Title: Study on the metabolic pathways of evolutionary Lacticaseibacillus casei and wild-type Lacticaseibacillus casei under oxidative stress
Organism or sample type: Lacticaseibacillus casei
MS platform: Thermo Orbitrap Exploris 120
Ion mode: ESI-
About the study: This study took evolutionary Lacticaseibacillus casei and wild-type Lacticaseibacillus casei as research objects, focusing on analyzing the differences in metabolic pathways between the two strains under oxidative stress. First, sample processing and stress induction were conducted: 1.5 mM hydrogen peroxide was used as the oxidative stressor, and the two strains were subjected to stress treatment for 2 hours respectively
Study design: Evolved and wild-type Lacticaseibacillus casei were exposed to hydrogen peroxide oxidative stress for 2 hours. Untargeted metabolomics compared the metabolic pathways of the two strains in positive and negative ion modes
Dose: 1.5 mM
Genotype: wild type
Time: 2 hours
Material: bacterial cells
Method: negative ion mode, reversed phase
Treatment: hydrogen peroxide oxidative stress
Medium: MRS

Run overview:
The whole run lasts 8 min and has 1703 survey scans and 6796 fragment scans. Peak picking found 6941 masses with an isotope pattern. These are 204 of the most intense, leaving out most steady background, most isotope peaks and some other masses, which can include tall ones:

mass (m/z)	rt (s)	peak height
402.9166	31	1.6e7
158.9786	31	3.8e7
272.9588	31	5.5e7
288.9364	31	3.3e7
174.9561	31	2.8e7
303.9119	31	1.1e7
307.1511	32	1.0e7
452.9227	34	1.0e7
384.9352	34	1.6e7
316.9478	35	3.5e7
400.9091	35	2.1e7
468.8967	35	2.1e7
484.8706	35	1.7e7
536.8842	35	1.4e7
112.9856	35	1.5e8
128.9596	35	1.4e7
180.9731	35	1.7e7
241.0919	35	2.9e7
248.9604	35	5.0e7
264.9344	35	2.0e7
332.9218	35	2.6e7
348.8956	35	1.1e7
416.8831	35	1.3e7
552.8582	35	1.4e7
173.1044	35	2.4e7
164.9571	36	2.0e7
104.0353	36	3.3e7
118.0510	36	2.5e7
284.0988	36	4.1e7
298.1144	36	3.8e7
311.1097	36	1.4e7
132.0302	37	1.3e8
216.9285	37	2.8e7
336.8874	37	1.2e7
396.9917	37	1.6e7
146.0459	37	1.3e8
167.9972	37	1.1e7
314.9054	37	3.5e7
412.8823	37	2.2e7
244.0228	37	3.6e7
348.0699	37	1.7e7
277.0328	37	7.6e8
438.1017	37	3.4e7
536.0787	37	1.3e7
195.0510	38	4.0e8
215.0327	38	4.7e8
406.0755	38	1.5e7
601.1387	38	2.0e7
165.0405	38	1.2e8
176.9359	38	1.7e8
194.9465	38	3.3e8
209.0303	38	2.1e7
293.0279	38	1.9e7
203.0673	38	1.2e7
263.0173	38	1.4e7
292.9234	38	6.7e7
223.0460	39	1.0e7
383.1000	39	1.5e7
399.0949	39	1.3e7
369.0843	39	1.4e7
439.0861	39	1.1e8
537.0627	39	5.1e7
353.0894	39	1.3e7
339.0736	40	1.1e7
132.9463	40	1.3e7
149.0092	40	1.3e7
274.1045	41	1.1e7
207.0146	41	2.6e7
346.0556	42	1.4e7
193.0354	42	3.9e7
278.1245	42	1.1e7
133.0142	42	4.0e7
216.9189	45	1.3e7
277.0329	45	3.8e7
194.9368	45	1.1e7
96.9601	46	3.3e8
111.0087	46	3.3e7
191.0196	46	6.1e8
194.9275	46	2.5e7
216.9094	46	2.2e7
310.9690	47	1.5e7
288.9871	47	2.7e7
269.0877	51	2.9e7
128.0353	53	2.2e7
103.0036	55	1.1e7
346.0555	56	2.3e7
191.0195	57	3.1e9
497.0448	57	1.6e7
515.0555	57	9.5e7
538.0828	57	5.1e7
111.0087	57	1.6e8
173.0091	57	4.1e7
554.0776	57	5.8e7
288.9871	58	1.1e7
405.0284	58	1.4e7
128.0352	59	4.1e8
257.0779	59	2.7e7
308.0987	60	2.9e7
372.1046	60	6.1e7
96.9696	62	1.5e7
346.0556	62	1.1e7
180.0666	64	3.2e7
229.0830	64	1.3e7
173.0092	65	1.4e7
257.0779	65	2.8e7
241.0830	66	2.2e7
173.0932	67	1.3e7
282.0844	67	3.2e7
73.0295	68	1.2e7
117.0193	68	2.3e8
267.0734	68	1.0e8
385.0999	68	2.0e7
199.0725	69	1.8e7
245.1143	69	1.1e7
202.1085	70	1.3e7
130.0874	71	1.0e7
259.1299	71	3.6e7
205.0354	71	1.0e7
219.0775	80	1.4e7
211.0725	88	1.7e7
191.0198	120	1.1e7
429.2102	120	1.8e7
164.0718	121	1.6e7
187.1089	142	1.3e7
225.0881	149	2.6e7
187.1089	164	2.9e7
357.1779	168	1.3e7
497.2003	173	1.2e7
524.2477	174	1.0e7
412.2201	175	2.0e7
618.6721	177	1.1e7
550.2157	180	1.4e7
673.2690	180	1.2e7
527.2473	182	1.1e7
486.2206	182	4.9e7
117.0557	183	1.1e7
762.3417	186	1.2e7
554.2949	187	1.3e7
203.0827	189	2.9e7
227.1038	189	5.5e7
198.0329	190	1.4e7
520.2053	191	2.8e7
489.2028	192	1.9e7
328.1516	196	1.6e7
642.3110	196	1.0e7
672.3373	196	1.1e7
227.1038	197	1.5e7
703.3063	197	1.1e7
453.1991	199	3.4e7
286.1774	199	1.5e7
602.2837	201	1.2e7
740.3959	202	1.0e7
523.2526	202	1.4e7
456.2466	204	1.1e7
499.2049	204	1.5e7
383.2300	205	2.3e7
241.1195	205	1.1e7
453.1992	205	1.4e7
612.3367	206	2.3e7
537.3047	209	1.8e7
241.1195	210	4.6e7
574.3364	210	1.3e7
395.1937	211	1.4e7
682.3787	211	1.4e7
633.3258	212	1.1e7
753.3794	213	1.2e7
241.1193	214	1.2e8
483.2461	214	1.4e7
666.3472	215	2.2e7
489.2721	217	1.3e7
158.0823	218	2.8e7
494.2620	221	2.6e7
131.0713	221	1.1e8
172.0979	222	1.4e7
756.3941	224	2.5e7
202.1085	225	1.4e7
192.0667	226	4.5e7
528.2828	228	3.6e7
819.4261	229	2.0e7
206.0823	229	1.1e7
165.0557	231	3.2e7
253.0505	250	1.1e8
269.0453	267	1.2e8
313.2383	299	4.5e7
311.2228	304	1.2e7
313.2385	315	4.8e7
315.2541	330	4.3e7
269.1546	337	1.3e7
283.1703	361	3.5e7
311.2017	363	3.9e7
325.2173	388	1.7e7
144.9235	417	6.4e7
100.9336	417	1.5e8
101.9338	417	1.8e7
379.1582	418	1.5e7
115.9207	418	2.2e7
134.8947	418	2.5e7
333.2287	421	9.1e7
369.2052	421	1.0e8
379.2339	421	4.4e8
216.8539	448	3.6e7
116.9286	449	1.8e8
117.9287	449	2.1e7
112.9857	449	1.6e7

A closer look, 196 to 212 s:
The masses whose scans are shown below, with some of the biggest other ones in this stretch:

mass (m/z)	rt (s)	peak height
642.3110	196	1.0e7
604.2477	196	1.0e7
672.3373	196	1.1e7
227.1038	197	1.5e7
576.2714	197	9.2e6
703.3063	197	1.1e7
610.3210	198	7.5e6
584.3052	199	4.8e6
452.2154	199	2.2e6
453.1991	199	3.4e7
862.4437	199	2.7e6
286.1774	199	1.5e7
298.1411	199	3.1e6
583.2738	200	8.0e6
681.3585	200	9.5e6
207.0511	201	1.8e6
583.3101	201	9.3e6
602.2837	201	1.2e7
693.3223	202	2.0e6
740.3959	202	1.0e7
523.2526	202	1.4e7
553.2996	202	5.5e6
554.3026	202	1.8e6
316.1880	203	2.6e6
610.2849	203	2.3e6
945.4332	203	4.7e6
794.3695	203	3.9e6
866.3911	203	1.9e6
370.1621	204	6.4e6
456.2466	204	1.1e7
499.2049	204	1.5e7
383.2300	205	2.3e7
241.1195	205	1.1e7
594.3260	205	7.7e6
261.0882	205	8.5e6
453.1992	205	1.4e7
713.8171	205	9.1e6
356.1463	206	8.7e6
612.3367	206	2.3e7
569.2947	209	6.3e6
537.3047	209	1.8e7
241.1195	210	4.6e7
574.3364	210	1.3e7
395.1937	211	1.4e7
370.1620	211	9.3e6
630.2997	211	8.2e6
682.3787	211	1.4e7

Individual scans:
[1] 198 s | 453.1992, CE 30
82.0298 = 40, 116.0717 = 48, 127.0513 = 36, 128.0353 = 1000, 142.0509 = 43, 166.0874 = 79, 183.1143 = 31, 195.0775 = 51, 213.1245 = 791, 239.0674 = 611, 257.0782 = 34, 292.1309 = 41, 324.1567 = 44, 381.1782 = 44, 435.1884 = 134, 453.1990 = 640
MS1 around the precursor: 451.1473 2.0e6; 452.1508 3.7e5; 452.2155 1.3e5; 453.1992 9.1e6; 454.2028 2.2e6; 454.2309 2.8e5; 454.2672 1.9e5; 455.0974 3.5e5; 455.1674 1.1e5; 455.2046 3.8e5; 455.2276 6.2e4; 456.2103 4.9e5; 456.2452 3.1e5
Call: Likely magnesium adduct ion: MgC18H36NO8Cl-. Estimated probability 0.52.

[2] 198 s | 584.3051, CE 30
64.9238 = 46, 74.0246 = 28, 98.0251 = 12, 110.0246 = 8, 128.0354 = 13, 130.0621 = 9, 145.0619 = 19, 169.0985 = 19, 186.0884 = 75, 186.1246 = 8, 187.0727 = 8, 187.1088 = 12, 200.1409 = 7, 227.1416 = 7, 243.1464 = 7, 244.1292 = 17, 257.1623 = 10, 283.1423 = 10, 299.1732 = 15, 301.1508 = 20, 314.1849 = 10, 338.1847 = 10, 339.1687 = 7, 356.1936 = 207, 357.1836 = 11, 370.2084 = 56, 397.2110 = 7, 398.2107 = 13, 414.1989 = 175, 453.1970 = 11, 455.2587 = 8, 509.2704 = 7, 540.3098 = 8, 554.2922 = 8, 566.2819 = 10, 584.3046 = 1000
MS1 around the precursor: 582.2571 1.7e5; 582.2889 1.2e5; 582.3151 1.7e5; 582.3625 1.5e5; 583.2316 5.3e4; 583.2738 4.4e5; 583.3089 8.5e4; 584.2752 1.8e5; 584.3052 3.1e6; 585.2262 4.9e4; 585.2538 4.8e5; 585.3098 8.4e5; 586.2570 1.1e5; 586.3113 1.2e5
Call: Likely formula C25H43N7O9 ([M-H]-, ion C25H42N7O9-). Estimated probability 0.96.
Peak formulas, by exact mass: 74.0246 C2H4NO2-; 98.0251 C4H4NO2-; 128.0354 C5H6NO3-; 130.0621 C4H8N3O2-; 145.0619 C5H9N2O3-; 169.0985 C8H13N2O2-; 186.0884 C7H12N3O3-; 187.1088 C8H15N2O3-; 257.1623 C11H21N4O3-; 299.1732 C13H23N4O4-; 370.2084 C15H32NO9-; 414.1989 C17H28N5O7- loss of C8H14N2O2; 584.3046 precursor

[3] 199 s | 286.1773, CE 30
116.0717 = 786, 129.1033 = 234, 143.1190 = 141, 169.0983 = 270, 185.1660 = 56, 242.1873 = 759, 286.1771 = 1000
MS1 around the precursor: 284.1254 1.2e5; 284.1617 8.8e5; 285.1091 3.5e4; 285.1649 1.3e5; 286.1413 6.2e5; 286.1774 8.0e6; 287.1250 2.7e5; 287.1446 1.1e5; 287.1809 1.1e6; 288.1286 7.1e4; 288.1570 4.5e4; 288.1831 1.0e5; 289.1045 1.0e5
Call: The ion is C13H24N3O4-. Possibly formed in the source. Estimated probability 1.00.
Peak formulas, by exact mass: 116.0717 C5H10NO2- loss of C8H14N2O2; 129.1033 C6H13N2O- loss of C7H11NO3; 143.1190 C7H15N2O- loss of C6H9NO3; 169.0983 C8H13N2O2- loss of C5H11NO2; 185.1660 C10H21N2O- loss of C3H3NO3; 242.1873 C12H24N3O2- loss of CO2; 286.1771 precursor

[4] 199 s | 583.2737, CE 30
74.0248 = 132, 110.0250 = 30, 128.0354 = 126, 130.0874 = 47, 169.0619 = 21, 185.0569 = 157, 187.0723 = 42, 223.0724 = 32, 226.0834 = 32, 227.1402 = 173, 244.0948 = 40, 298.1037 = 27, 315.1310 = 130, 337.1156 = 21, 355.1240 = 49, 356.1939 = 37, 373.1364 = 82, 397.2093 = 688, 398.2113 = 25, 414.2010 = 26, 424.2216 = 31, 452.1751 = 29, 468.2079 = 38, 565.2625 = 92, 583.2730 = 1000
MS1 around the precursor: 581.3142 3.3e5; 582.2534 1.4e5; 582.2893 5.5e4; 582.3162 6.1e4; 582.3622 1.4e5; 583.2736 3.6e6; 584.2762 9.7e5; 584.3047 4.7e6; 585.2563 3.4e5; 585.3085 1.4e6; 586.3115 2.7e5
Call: The ion is C25H39N6O10-. Estimated probability 0.99. Likely class: Carboxylic acids and derivatives.
Peak formulas, by exact mass: 74.0248 C2H4NO2-; 110.0250 C5H4NO2-; 128.0354 C5H6NO3-; 130.0874 C6H12NO2-; 185.0569 C7H9N2O4-; 187.0723 C7H11N2O4-; 223.0724 C10H11N2O4-; 226.0834 C9H12N3O4-; 227.1402 C11H19N2O3-; 315.1310 C12H19N4O6-; 356.1939 C15H26N5O5-; 373.1364 C14H21N4O8-; 397.2093 C18H29N4O6- loss of C7H10N2O4; 565.2625 C25H37N6O9- loss of H2O; 583.2730 precursor

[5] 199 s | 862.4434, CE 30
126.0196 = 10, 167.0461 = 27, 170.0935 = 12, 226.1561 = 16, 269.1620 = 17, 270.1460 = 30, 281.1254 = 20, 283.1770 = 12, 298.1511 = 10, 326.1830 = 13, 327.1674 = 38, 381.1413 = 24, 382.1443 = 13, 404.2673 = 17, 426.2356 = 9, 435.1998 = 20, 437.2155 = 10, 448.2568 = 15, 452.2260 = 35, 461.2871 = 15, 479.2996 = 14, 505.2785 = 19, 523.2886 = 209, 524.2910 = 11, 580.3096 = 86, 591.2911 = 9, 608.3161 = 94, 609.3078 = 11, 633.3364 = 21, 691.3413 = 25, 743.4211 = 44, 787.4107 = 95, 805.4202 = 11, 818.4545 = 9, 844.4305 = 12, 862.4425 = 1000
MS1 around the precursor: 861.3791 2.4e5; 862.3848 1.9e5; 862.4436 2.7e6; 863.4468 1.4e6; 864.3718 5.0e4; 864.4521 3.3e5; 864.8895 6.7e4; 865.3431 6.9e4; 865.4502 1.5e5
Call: Best ion formula, uncertain: C38H60N11O12-. Estimated probability 0.63.
Peak formulas, by exact mass: 126.0196 C5H4NO3-; 167.0461 C7H7N2O3-; 170.0935 C7H12N3O2-; 226.1561 C11H20N3O2-; 269.1620 C12H21N4O3-; 270.1460 C12H20N3O4-; 281.1254 C12H17N4O4-; 298.1511 C11H24NO8-; 327.1674 C14H23N4O5-; 404.2673 C21H34N5O3-; 691.3413 C31H47N8O10- loss of C7H13N3O2; 787.4107 C36H55N10O10- loss of C2H5NO2; 805.4202 C36H57N10O11- loss of C2H3NO; 818.4545 C37H60N11O10- loss of CO2; 844.4305 C38H58N11O11- loss of H2O; 862.4425 precursor

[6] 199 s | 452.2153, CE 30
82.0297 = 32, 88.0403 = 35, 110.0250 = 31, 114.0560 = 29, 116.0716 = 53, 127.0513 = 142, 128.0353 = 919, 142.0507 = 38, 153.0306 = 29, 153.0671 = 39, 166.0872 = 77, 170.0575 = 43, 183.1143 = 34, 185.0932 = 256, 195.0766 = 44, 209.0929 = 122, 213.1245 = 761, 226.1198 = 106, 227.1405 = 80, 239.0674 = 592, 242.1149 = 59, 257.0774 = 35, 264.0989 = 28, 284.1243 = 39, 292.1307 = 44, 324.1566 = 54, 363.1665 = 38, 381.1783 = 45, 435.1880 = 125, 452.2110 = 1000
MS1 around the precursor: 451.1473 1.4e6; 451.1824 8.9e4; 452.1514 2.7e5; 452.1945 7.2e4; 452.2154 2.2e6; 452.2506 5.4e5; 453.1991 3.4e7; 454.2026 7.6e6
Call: Mass differences fit NH3 to 435.1880. Candidate ion formulas, none certain: C20H30N5O7-, score 0.73. If right, neutral C20H31N5O7, [M-H]-. If C20H30N5O7-: fragments: 435.1880 C20H27N4O7-, 381.1783 C17H25N4O6-, 363.1665 C17H23N4O5-, 324.1566 C15H22N3O5-, 292.1307 C14H18N3O4-, 284.1243 C12H18N3O5-, 242.1149 C10H16N3O4-, 239.0674 C10H11N2O5-, 227.1405 C11H19N2O3-, 226.1198 C10H16N3O3-, 213.1245 C10H17N2O3-, 209.0929 C10H13N2O3-, 185.0932 C8H13N2O3-, 170.0575 C6H8N3O3-, 166.0872 C9H12NO2-, 153.0671 C7H9N2O2-, 142.0507 C6H8NO3-, 128.0353 C5H6NO3-, 127.0513 C5H7N2O2-, 116.0716 C5H10NO2-. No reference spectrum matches.

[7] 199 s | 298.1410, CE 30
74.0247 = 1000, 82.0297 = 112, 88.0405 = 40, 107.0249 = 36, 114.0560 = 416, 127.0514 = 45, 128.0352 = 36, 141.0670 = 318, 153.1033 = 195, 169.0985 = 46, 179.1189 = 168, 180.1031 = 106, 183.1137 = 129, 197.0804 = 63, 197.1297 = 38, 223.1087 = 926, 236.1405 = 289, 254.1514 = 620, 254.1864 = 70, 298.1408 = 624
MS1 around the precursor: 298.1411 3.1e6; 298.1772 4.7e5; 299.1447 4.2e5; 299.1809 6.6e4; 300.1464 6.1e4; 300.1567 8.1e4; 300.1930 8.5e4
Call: The ion is C13H20N3O5-. Possibly formed in the source. Estimated probability 1.00.
Peak formulas, by exact mass: 74.0247 C2H4NO2-; 82.0297 C4H4NO-; 114.0560 C5H8NO2- loss of C8H12N2O3; 127.0514 C5H7N2O2- loss of C8H13NO3; 141.0670 C6H9N2O2- loss of C7H11NO3; 153.1033 C8H13N2O- loss of C5H7NO4; 169.0985 C8H13N2O2- loss of C5H7NO3; 179.1189 C10H15N2O- loss of C3H5NO4; 180.1031 C10H14NO2- loss of C3H6N2O3; 183.1137 C9H15N2O2- loss of C4H5NO3; 223.1087 C11H15N2O3- loss of C2H5NO2; 236.1405 C12H18N3O2- loss of CH2O3; 254.1514 C12H20N3O3- loss of CO2; 298.1408 precursor

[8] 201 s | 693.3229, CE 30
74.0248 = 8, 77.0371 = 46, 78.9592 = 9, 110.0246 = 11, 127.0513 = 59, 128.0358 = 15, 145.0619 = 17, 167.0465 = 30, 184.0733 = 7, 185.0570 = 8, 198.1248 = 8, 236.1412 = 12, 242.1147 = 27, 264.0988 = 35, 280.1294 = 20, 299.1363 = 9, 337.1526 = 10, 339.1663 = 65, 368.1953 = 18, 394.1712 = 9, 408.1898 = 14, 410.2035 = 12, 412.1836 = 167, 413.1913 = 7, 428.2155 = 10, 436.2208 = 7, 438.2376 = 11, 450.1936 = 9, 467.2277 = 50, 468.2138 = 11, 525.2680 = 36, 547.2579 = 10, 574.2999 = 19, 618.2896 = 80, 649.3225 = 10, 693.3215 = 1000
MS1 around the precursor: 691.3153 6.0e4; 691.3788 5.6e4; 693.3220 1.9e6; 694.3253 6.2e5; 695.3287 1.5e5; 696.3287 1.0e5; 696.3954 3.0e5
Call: Best ion formula, uncertain: C30H45N8O11-. Estimated probability 0.61.
Peak formulas, by exact mass: 74.0248 C2H4NO2-; 110.0246 C5H4NO2-; 127.0513 C5H7N2O2-; 128.0358 C5H6NO3-; 145.0619 C5H9N2O3-; 167.0465 C7H7N2O3-; 184.0733 C7H10N3O3-; 185.0570 C7H9N2O4-; 198.1248 C9H16N3O2-; 236.1412 C12H18N3O2-; 242.1147 C10H16N3O4-; 264.0988 C12H14N3O4-; 280.1294 C13H18N3O4-; 299.1363 C12H19N4O5-; 339.1663 C14H27O9-; 368.1953 C18H28N2O6-•; 394.1712 C16H28NO10-; 428.2155 C18H30N5O7-; 436.2208 C20H30N5O6-; 467.2277 C24H35O9-; 468.2138 C25H30N3O6-; 525.2680 C23H37N6O8- loss of C7H8N2O3; 618.2896 C28H40N7O9- loss of C2H5NO2; 693.3215 precursor

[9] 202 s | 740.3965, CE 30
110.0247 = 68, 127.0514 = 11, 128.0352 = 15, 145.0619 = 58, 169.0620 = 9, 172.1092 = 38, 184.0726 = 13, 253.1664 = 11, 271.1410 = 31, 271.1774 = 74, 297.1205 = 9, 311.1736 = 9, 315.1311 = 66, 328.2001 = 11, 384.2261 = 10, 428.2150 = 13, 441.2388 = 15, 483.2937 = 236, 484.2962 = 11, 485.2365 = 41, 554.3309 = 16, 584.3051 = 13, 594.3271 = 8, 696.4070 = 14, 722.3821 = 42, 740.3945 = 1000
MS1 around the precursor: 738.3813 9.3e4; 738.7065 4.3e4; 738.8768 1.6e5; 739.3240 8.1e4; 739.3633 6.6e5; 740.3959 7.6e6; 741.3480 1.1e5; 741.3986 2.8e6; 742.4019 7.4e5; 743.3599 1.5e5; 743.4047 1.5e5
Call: Candidate ion formulas, none certain: C41H51FN7O5-, score 0.81. If right, neutral C41H52FN7O5, [M-H]-. If C41H51FN7O5-: fragment formulas: 722.3821 C41H49FN7O4-, 584.3051 C34H39FN5O3-, 554.3309 C34H41FN5O-, 485.2365 C29H30FN4O2-, 483.2937 C31H36FN4-, 441.2388 C25H33N2O5-, 428.2150 C27H27FN3O-, 328.2001 C11H27FN5O5-, 315.1311 C21H16FN2-, 297.1205 C12H17N4O5-, 271.1774 C12H23N4O3-, 271.1410 C11H19N4O4-, 253.1664 C12H21N4O2-, 184.0726 C7H10N3O3-, 172.1092 C7H14N3O2-, 145.0619 C5H9N2O3-, 128.0352 C5H6NO3-, 127.0514 C5H7N2O2-, 110.0247 C5H4NO2-. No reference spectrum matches.

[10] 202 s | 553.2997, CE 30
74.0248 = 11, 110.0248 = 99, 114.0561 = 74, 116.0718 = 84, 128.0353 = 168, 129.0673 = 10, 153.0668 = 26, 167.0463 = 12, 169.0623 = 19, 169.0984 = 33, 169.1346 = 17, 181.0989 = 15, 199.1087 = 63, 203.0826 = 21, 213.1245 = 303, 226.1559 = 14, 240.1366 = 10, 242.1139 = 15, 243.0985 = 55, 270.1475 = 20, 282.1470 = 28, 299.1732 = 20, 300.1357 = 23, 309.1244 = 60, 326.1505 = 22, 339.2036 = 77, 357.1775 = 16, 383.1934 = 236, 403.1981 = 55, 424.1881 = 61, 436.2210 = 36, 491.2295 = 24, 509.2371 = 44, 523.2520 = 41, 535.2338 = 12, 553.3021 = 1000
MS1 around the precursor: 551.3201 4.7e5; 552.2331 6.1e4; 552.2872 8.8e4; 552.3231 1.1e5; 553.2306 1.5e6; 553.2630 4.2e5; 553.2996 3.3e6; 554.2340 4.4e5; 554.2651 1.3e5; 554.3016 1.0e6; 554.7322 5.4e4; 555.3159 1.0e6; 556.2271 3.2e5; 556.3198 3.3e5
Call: Best ion formula, uncertain: C25H41N6O8-. Estimated probability 0.62.
Peak formulas, by exact mass: 110.0248 C5H4NO2-; 114.0561 C5H8NO2-; 116.0718 C5H10NO2-; 128.0353 C5H6NO3-; 153.0668 C7H9N2O2-; 169.0623 C7H9N2O3-; 169.0984 C8H13N2O2-; 169.1346 C9H17N2O-; 181.0989 C9H13N2O2-; 199.1087 C9H15N2O3-; 203.0826 C11H11N2O2-; 213.1245 C10H17N2O3-; 226.1559 C11H20N3O2-; 242.1139 C10H16N3O4-; 243.0985 C10H15N2O5-; 299.1732 C13H23N4O4-; 300.1357 C16H18N3O3-; 339.2036 C16H27N4O4-; 357.1775 C15H25N4O6- loss of C10H16N2O2; 383.1934 C17H27N4O6- loss of C8H14N2O2; 403.1981 C20H27N4O5- loss of C5H14N2O3; 424.1881 C23H26N3O5-; 436.2210 C20H30N5O6- loss of C5H11NO2; 509.2371 C22H33N6O8- loss of C3H8; 523.2520 C23H35N6O8- loss of C2H6; 553.3021 precursor

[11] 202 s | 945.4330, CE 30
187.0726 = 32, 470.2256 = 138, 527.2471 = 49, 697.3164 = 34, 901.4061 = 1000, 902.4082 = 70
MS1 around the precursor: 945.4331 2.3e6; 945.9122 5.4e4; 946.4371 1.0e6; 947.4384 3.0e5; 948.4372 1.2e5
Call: Tentatively CC(C)CC(NC(=O)CNC(=O)C1CC(O)CN1C(=O)C(NC(=O)CNC(=O)C1CC(O)CN1C(=O)C(Cc1ccccc1)NC(=O)CN)C(C)O)C(=O)N1CC(O)CC1C(=O)NCC(=O)O or a related isomer (C42H62N10O15, [M-H]-). Estimated probability 0.52.
Peak formulas, by exact mass: 901.4061 C40H57N10O14- loss of C2H4O

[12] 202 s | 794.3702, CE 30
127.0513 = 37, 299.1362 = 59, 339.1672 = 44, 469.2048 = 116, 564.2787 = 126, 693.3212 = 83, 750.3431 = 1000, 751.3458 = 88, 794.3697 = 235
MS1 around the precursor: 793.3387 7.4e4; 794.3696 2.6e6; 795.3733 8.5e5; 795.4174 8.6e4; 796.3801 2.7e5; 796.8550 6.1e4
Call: Likely formula C34H53N9O13 ([M-H]-, ion C34H52N9O13-). Estimated probability 0.75.
Peak formulas, by exact mass: 299.1362 C12H19N4O5-; 339.1672 C15H23N4O5-; 693.3212 C30H45N8O11- loss of C4H7NO2; 750.3431 C32H48N9O12- loss of C2H4O; 794.3697 precursor

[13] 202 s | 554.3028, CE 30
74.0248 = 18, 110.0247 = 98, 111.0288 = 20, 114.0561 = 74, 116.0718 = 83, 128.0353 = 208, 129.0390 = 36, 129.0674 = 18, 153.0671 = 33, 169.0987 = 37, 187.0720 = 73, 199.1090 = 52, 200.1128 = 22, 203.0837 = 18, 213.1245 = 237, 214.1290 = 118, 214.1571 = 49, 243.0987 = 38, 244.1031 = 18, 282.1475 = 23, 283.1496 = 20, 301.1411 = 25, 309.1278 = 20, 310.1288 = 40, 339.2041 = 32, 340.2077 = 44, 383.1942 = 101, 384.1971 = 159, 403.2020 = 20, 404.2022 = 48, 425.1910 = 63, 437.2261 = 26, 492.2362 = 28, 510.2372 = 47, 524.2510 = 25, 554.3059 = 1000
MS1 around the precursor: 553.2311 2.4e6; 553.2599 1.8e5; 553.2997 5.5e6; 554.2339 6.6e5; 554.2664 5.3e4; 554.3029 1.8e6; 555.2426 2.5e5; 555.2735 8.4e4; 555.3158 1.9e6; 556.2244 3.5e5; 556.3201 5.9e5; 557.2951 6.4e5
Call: Fragments with one fitting formula: 169.0987 C8H13N2O2-, 153.0671 C7H9N2O2-, 129.0674 C5H9N2O2-, 128.0353 C5H6NO3-, 116.0718 C5H10NO2-, 114.0561 C5H8NO2-, 110.0247 C5H4NO2-, 74.0248 C2H4NO2-. No formula scored well. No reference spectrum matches.

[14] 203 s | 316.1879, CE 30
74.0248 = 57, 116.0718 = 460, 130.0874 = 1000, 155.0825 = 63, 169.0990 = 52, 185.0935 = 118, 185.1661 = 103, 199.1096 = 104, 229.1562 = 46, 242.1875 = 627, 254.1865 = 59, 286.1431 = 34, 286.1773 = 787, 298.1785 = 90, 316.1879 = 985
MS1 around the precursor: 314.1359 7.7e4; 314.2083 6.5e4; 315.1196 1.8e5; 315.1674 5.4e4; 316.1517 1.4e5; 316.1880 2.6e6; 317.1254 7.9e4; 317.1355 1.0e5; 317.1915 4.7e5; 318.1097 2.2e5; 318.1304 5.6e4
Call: Tentatively Ser-Val-Leu, CC(C)CC(NC(=O)C(NC(=O)C(N)CO)C(C)C)C(=O)O or a related isomer (C14H27N3O5, [M-H]-). Estimated probability 0.51. Likely class: Carboxylic acids and derivatives.
Peak formulas, by exact mass: 74.0248 C2H4NO2-; 116.0718 C5H10NO2-; 130.0874 C6H12NO2- loss of C8H14N2O3; 155.0825 C7H11N2O2- loss of C7H15NO3; 169.0990 C8H13N2O2- loss of C6H13NO3; 185.0935 C8H13N2O3- loss of C6H13NO2; 185.1661 C10H21N2O- loss of C4H5NO4; 199.1096 C9H15N2O3- loss of C5H11NO2; 229.1562 C11H21N2O3- loss of C3H5NO2; 242.1875 C12H24N3O2- loss of C2H2O3; 254.1865 C13H24N3O2- loss of CH2O3; 286.1773 C13H24N3O4- loss of CH2O; 316.1879 precursor

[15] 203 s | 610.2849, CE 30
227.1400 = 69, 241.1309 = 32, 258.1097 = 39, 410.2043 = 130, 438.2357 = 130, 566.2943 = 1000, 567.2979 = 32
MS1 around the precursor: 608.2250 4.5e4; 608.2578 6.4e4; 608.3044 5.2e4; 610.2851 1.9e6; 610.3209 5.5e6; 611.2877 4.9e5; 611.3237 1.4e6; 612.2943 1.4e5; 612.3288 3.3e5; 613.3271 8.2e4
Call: Best ion formula, uncertain: C26H40N7O10-. Estimated probability 0.53. The spectrum may be mixed.
Peak formulas, by exact mass: 227.1400 C11H19N2O3-; 566.2943 C25H40N7O8- loss of CO2

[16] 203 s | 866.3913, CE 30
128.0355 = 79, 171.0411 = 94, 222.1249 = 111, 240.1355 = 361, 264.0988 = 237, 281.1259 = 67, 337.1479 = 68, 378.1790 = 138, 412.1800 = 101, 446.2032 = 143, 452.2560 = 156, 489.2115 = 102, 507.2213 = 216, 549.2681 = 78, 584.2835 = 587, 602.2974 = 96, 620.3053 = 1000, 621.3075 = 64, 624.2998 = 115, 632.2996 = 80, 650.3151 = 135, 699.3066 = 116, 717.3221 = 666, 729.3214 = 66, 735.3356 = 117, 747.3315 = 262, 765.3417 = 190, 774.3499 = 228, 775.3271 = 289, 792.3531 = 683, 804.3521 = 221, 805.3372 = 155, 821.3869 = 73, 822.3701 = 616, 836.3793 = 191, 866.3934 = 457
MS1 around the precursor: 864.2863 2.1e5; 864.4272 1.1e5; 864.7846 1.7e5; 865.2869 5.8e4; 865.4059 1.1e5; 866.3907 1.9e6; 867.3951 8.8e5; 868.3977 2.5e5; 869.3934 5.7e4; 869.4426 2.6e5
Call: Mass differences fit CH2O to 836.3793, C3H9NO2 to 775.3271. Fragments with one fitting formula: 171.0411 C6H7N2O4-, 128.0355 C5H6NO3-. No formula scored well. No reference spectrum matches.

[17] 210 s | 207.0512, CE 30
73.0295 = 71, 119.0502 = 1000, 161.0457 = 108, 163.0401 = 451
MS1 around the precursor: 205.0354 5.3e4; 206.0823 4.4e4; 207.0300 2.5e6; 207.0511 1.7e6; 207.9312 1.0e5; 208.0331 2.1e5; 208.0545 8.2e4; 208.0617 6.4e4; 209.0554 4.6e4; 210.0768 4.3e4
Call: Best ion formula, uncertain: C7H11O7-. Much of the strong signal is not assigned to this ion. The spectrum may be mixed.

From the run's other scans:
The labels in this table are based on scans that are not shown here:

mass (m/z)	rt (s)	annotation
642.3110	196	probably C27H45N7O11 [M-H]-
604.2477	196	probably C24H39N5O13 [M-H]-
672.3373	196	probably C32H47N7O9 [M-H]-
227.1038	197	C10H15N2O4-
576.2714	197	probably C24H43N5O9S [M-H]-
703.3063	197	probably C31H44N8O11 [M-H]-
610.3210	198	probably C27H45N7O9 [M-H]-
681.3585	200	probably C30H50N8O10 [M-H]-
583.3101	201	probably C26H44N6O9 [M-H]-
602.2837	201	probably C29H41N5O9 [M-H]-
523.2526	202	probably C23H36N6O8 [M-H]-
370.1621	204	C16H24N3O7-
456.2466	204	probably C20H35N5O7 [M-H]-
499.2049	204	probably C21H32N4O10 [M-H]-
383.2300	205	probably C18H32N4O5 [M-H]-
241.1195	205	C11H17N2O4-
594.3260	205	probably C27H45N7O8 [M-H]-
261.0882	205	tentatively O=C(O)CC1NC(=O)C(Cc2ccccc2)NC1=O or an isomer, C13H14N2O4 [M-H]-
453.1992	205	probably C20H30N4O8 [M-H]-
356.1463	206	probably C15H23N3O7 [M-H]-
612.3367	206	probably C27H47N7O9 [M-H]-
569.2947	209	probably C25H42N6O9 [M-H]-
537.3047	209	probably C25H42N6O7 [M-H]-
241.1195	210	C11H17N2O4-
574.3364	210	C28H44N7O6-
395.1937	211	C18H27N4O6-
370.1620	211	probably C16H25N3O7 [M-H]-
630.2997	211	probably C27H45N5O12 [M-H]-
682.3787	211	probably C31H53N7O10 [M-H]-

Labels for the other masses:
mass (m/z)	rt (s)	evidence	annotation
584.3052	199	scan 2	probably C25H43N7O9 [M-H]-
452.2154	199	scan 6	unassigned
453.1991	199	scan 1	probably a magnesium adduct ion
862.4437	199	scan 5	tentatively C38H60N11O12-
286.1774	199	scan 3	C13H24N3O4-
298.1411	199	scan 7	C13H20N3O5-
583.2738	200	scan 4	C25H39N6O10-
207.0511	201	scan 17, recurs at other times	tentatively C7H11O7- (the spectrum may be mixed) (perhaps background, or a peak's tail)
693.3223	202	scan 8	tentatively C30H45N8O11-
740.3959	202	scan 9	unassigned
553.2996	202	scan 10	tentatively C25H41N6O8-
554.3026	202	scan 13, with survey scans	probably an isotope peak of 553.2996
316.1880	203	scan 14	tentatively Ser-Val-Leu or an isomer, C14H27N3O5 [M-H]-
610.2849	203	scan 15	tentatively C26H40N7O10- (the spectrum may be mixed)
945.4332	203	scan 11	tentatively CC(C)CC(NC(=O)CNC(=O)C1CC(O)CN1C(=O)C(NC(=O)CNC(=O)C1CC(O)CN1C(=O)C(Cc1ccccc1)NC(=O)CN)C(C)O)C(=O)N1CC(O)CC1C(=O)NCC(=O)O or an isomer, C42H62N10O15 [M-H]-
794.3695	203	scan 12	probably C34H53N9O13 [M-H]-
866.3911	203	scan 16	unassigned
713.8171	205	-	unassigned